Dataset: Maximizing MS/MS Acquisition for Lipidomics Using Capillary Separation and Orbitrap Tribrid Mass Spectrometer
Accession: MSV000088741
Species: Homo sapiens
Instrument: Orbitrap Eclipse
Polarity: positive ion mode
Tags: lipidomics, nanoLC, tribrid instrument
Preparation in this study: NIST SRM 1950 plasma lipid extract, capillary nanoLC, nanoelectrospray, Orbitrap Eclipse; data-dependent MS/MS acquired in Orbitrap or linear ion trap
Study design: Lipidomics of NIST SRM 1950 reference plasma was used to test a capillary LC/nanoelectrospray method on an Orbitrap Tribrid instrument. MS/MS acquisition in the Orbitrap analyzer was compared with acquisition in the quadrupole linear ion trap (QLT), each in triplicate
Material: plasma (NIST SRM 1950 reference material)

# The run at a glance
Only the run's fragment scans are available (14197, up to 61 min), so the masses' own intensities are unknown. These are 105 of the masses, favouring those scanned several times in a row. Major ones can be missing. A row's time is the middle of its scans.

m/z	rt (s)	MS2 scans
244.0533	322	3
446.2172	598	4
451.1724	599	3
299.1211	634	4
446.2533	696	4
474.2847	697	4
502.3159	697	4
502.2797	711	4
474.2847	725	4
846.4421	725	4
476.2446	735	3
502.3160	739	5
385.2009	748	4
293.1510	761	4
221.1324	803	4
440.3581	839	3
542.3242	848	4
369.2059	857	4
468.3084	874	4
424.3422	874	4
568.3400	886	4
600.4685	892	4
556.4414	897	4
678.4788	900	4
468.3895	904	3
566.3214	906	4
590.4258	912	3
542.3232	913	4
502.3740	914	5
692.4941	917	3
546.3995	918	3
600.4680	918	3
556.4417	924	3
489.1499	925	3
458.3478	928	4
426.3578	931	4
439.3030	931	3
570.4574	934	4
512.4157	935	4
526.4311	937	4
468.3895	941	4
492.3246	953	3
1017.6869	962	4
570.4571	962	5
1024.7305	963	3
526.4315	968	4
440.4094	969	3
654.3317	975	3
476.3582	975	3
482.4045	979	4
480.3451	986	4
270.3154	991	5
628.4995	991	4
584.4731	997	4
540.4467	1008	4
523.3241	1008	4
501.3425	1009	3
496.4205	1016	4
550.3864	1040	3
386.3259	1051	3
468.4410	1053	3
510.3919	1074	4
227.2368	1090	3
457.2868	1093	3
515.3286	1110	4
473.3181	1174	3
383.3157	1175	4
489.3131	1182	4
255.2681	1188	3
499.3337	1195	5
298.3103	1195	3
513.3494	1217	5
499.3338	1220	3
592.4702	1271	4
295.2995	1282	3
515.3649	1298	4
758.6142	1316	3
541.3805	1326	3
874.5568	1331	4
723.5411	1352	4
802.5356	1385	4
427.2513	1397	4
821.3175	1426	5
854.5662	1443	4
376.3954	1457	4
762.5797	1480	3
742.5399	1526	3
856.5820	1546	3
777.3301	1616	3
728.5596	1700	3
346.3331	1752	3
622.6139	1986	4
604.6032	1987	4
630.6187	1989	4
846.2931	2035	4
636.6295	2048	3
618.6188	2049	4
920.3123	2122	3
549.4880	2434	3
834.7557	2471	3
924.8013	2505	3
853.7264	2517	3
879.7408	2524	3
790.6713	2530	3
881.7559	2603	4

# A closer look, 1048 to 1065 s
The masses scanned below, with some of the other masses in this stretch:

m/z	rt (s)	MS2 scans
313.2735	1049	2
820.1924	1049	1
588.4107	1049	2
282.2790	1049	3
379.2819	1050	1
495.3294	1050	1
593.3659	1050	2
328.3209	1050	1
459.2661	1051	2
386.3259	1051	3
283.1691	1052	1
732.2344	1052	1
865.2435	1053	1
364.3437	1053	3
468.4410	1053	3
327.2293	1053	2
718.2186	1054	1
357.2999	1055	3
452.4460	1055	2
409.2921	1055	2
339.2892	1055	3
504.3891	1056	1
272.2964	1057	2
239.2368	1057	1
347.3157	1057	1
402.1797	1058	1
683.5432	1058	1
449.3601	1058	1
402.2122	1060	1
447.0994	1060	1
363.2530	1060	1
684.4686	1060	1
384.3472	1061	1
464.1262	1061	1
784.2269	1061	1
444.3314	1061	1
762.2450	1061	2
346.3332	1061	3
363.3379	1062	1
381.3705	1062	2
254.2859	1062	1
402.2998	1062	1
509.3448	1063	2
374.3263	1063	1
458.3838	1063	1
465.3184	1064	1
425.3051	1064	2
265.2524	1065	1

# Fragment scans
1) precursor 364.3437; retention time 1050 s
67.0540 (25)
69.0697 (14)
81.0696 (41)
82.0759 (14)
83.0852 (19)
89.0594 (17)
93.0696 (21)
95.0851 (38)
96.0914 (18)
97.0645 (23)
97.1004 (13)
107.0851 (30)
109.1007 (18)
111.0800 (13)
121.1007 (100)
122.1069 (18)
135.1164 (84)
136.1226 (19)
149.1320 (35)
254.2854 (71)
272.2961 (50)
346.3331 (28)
Losses from the precursor: H2O to 346.3331. Small ions: 149.1320 C11H17+, 135.1164 C10H15+, 121.1007 C9H13+, 111.0800 C7H11O+, 109.1007 C8H13+, 107.0851 C8H11+, 97.1004 C7H13+, 97.0645 C6H9O+, 95.0851 C7H11+, 93.0696 C7H9+, 89.0594 C4H9O2+, 83.0852 C6H11+, 81.0696 C6H9+, 69.0697 C5H9+, 67.0540 C5H7+.

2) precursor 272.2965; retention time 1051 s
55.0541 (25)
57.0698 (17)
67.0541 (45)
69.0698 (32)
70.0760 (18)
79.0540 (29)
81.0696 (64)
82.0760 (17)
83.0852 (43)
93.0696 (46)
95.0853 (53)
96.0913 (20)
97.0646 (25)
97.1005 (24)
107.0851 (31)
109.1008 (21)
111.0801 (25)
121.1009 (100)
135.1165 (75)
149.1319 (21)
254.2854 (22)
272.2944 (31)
Losses from the precursor: H2O to 254.2854. Small ions: 69.0698 C5H9+, 67.0541 C5H7+, 57.0698 C4H9+, 55.0541 C4H7+.

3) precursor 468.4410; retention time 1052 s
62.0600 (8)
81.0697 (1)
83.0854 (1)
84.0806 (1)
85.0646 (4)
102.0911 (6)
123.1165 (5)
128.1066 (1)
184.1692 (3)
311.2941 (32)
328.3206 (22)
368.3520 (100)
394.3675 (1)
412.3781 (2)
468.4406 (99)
[M+H]+ of C29H57NO3; probably CCCCCCCCCCCCCCCCCC(=O)OCCN1C(C)(C)CC(O)CC1(C)C or a near isomer. (p = 0.71). Likely class: Fatty Acyls.
Peaks:
- 468.4406: C29H58NO3+ (precursor)
- 368.3520: C23H46NO2+
- 328.3206: C20H42NO2+
- 311.2941: C20H39O2+
- 123.1165: C9H15+
- 102.0911: C5H12NO+
- 62.0600: C2H8NO+

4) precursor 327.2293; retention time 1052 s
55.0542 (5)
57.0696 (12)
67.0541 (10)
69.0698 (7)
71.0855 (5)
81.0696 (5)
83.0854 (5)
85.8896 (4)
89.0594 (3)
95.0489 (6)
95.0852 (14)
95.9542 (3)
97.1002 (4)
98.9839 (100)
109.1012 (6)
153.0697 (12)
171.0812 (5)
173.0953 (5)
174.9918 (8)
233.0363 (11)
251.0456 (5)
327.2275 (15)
Best ion formula, uncertain: C20H32NaO2+. This ion alone may not settle the call. (p = 0.69).
Peaks:
- 327.2275: C20H32NaO2+ (precursor)
- 173.0953: C12H13O+
- 109.1012: C8H13+
- 95.0852: C7H11+
- 95.0489: C6H7O+
- 83.0854: C6H11+
- 81.0696: C6H9+
- 71.0855: C5H11+
- 69.0698: C5H9+
- 67.0541: C5H7+
- 57.0696: C4H9+
- 55.0542: C4H7+

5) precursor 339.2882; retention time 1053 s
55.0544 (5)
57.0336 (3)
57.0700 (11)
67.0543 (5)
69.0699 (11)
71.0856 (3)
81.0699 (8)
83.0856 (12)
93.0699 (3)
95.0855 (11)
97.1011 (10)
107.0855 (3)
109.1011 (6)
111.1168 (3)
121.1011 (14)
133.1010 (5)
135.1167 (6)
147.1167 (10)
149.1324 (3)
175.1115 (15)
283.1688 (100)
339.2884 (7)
Composition C21H39O3+; not identified further. Much of the strong signal is not assigned to this ion.

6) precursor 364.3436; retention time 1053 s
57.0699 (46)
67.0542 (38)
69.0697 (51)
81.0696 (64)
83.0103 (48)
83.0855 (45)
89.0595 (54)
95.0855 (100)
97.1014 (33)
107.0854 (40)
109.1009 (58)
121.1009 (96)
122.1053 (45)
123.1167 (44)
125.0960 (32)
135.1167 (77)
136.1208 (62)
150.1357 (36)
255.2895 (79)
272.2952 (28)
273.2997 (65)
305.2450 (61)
Small ions: 135.1167 C10H15+, 125.0960 C8H13O+, 123.1167 C9H15+, 121.1009 C9H13+, 109.1009 C8H13+, 107.0854 C8H11+, 97.1014 C7H13+, 95.0855 C7H11+, 89.0595 C4H9O2+, 83.0855 C6H11+, 81.0696 C6H9+, 69.0697 C5H9+, 67.0542 C5H7+, 57.0699 C4H9+.

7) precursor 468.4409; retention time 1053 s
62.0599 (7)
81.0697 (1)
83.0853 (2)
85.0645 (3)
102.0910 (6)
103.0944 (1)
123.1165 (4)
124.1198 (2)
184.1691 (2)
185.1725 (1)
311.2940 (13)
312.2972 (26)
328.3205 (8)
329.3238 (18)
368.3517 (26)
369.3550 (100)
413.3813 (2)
Best ion formula, uncertain: C29H58NO3+.

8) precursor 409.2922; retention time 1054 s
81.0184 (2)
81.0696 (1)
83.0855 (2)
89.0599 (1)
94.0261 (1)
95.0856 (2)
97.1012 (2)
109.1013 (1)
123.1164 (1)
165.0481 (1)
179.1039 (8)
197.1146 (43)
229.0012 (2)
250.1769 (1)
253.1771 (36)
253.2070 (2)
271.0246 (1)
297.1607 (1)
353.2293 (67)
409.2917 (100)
Losses from the precursor: C4H8 to 353.2293. Ranked ion formulas (unconfirmed): C22H42NaO5+ 0.18.

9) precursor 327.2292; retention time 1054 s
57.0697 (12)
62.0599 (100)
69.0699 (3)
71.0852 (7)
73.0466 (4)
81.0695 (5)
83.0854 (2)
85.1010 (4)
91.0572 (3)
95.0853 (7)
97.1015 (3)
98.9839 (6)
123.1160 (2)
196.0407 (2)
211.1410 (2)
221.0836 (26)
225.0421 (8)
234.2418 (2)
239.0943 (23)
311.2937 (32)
Best ion formula, uncertain: C20H32NaO2+. This ion alone may not settle the call. Much of the strong signal is not assigned to this ion.

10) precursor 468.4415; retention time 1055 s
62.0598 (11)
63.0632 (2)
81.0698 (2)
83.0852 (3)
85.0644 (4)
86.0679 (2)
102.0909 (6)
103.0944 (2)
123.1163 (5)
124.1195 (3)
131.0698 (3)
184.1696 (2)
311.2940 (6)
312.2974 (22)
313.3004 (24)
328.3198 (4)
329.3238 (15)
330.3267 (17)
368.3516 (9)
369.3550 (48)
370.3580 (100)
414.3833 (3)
Best ion formula, uncertain: C29H58NO3+.

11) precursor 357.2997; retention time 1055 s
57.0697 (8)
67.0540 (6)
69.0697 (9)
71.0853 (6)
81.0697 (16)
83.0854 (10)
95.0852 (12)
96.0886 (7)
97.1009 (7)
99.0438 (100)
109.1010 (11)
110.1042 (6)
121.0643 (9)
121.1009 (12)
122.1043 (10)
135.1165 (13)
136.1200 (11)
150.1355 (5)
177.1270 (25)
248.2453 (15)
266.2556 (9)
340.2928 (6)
Probably MG 18:1, C21H40O4, as [M+H]+. (p = 0.89).
Peaks:
- 177.1270: C12H17O+
- 135.1165: C10H15+
- 121.1009: C9H13+
- 121.0643: C8H9O+
- 109.1010: C8H13+
- 99.0438: C5H7O2+
- 97.1009: C7H13+
- 95.0852: C7H11+
- 83.0854: C6H11+
- 81.0697: C6H9+
- 71.0853: C5H11+
- 69.0697: C5H9+
- 67.0540: C5H7+
- 57.0697: C4H9+

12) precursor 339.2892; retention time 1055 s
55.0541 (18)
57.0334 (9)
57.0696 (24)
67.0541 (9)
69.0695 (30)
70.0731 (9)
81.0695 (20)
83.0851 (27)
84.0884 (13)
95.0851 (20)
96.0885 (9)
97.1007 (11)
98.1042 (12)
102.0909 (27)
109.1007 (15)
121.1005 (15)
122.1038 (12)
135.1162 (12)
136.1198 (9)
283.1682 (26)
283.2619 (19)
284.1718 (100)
Composition C21H39O3+; not identified further. (p = 1.00). Likely class: Glycerolipids. May be an in-source fragment.
Peaks:
- 283.2619: C18H35O2+
- 135.1162: C10H15+
- 121.1005: C9H13+
- 109.1007: C8H13+
- 97.1007: C7H13+
- 95.0851: C7H11+
- 83.0851: C6H11+
- 81.0695: C6H9+
- 69.0695: C5H9+
- 67.0541: C5H7+
- 57.0696: C4H9+
- 57.0334: C3H5O+
- 55.0541: C4H7+

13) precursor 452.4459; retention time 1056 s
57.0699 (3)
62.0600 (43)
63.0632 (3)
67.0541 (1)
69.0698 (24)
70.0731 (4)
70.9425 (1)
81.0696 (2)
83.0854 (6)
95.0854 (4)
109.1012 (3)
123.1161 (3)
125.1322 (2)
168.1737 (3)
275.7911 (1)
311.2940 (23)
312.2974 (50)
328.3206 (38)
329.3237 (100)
Small ions: 83.0854 C6H11+, 69.0698 C5H9+, 62.0600 C2H8NO+.

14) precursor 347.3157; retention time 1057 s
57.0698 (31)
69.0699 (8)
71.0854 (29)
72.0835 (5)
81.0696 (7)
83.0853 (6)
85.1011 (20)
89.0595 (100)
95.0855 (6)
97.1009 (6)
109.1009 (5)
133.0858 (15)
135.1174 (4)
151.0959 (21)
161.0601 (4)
[M+H]+ of C20H42O4; probably 2-[2-(2-tetradecoxyethoxy)ethoxy]ethanol, CCCCCCCCCCCCCCOCCOCCOCCO or a near isomer. (p = 0.70). Likely class: Organooxygen compounds.
Peaks:
- 151.0959: C6H15O4+
- 109.1009: C8H13+
- 97.1009: C7H13+
- 95.0855: C7H11+
- 85.1011: C6H13+
- 83.0853: C6H11+
- 81.0696: C6H9+
- 71.0854: C5H11+
- 69.0699: C5H9+
- 57.0698: C4H9+

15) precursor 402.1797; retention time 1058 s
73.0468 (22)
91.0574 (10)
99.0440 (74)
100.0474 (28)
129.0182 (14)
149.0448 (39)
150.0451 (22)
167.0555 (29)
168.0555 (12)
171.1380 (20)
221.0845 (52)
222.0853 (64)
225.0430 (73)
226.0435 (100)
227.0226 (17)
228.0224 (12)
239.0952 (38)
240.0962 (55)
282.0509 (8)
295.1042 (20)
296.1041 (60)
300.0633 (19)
Small ions: 171.1380 C10H19O2+, 168.0555 C10H6N3+, 167.0555 C6H7N4O2+, 129.0182 C5H5O4+, 99.0440 C5H7O2+.

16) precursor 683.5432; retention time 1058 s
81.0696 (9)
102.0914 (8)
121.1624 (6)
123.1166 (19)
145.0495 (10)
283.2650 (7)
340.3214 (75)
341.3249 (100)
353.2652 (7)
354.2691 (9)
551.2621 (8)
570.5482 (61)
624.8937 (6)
Small ions: 145.0495 C6H9O4+, 123.1166 C9H15+, 102.0914 C5H12NO+, 81.0696 C6H9+.

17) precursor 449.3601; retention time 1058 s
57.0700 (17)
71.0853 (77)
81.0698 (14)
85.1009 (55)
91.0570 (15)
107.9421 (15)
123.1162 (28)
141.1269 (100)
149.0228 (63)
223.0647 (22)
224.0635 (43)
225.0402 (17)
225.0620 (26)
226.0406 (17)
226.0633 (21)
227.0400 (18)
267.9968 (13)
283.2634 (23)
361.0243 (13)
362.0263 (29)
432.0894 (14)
Composition C26H50NaO4+; not identified further. This ion alone may not settle the call.

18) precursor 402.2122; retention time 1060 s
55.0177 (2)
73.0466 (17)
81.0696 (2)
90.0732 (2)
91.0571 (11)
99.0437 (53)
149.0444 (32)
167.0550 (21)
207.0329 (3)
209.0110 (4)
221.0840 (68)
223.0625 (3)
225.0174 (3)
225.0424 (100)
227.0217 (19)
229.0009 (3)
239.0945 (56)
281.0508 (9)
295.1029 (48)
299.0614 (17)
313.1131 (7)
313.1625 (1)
Likely siloxane background ion. (p = 0.95)

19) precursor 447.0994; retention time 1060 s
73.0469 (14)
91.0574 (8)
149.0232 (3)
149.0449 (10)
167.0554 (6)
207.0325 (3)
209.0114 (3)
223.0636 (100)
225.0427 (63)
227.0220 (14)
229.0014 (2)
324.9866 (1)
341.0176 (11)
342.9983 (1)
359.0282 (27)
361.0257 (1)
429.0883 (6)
Likely siloxane background ion. (p = 0.95)

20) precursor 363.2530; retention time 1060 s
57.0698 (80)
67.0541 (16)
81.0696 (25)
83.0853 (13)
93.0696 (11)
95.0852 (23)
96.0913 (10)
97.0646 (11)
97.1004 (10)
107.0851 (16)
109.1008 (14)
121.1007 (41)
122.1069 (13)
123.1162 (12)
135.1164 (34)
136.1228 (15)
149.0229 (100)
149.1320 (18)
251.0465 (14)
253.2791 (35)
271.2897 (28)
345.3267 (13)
Likely formula C22H34O4 ([M+H]+, ion C22H35O4+). (p = 0.86).
Possible structures for C22H34O4 [M+H]+ (probability):
- 0.28 Diheptyl phthalate, CCCCCCCOC(=O)c1ccccc1C(=O)OCCCCCCC
- 0.08 Diisoheptyl phthalate, CC(C)CCCCOC(=O)c1ccccc1C(=O)OCCCCC(C)C
- 0.64 other
Peaks:
- 149.1320: C11H17+
- 149.0229: C8H5O3+
- 135.1164: C10H15+
- 123.1162: C9H15+
- 121.1007: C9H13+
- 109.1008: C8H13+
- 107.0851: C8H11+
- 97.1004: C7H13+
- 97.0646: C6H9O+
- 95.0852: C7H11+
- 93.0696: C7H9+
- 83.0853: C6H11+
- 81.0696: C6H9+
- 67.0541: C5H7+
- 57.0698: C4H9+

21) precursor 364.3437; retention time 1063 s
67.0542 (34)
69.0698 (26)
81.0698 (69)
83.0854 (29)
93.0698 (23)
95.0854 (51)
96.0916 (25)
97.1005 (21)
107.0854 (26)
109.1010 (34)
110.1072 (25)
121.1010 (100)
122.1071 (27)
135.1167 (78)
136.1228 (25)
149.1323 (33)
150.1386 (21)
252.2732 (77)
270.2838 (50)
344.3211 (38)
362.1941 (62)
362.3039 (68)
Small ions: 149.1323 C11H17+, 135.1167 C10H15+, 121.1010 C9H13+, 109.1010 C8H13+, 107.0854 C8H11+, 97.1005 C7H13+, 95.0854 C7H11+, 93.0698 C7H9+, 83.0854 C6H11+, 81.0698 C6H9+, 69.0698 C5H9+, 67.0542 C5H7+.

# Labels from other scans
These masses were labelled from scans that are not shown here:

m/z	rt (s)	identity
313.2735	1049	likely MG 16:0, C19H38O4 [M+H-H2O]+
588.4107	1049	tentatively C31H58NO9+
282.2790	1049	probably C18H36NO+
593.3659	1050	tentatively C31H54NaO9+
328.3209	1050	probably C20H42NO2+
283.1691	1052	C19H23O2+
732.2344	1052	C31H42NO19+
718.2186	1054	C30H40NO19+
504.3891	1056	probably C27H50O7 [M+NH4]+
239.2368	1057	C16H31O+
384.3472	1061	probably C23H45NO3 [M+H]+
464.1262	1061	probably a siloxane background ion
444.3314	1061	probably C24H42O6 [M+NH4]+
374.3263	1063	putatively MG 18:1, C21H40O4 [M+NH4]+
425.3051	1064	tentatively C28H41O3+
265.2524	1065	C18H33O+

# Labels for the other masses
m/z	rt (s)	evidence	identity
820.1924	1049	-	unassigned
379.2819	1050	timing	probably [M+Na]+ of the molecule that gives 357.2999 (likely MG 18:1)
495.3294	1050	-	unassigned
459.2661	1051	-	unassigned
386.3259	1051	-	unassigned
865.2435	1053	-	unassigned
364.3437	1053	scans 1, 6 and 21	unassigned
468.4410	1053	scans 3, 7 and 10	likely CCCCCCCCCCCCCCCCCC(=O)OCCN1C(C)(C)CC(O)CC1(C)C or an isomer, C29H57NO3 [M+H]+, usually a lab contaminant
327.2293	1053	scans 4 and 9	tentatively C20H32NaO2+
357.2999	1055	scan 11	likely MG 18:1, C21H40O4 [M+H]+
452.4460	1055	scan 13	unassigned
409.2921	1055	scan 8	unassigned
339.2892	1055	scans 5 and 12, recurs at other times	probably C21H39O3+ (the spectrum may be mixed) (perhaps background, or a peak's tail)
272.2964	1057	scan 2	unassigned
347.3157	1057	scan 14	likely 2-[2-(2-tetradecoxyethoxy)ethoxy]ethanol or an isomer, C20H42O4 [M+H]+, usually a lab contaminant
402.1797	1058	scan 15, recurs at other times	unassigned (perhaps background, or a peak's tail)
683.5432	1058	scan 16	unassigned
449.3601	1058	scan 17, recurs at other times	probably C26H50NaO4+ (perhaps background, or a peak's tail)
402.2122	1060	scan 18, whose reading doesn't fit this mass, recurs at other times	unassigned (perhaps background, or a peak's tail)
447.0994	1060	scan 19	probably a siloxane background ion
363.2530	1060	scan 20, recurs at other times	probably C22H34O4 [M+H]+ (perhaps background, or a peak's tail)
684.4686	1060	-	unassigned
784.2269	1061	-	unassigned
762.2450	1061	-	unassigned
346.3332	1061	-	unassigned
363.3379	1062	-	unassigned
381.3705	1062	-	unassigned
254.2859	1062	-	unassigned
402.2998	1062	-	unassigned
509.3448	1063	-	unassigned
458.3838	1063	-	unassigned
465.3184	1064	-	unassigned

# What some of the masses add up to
- At 1055 s, 2 masses probably come from one molecule, likely MG 18:1 (C21H40O4): 357.2999 [M+H]+ and 379.2819 [M+Na]+.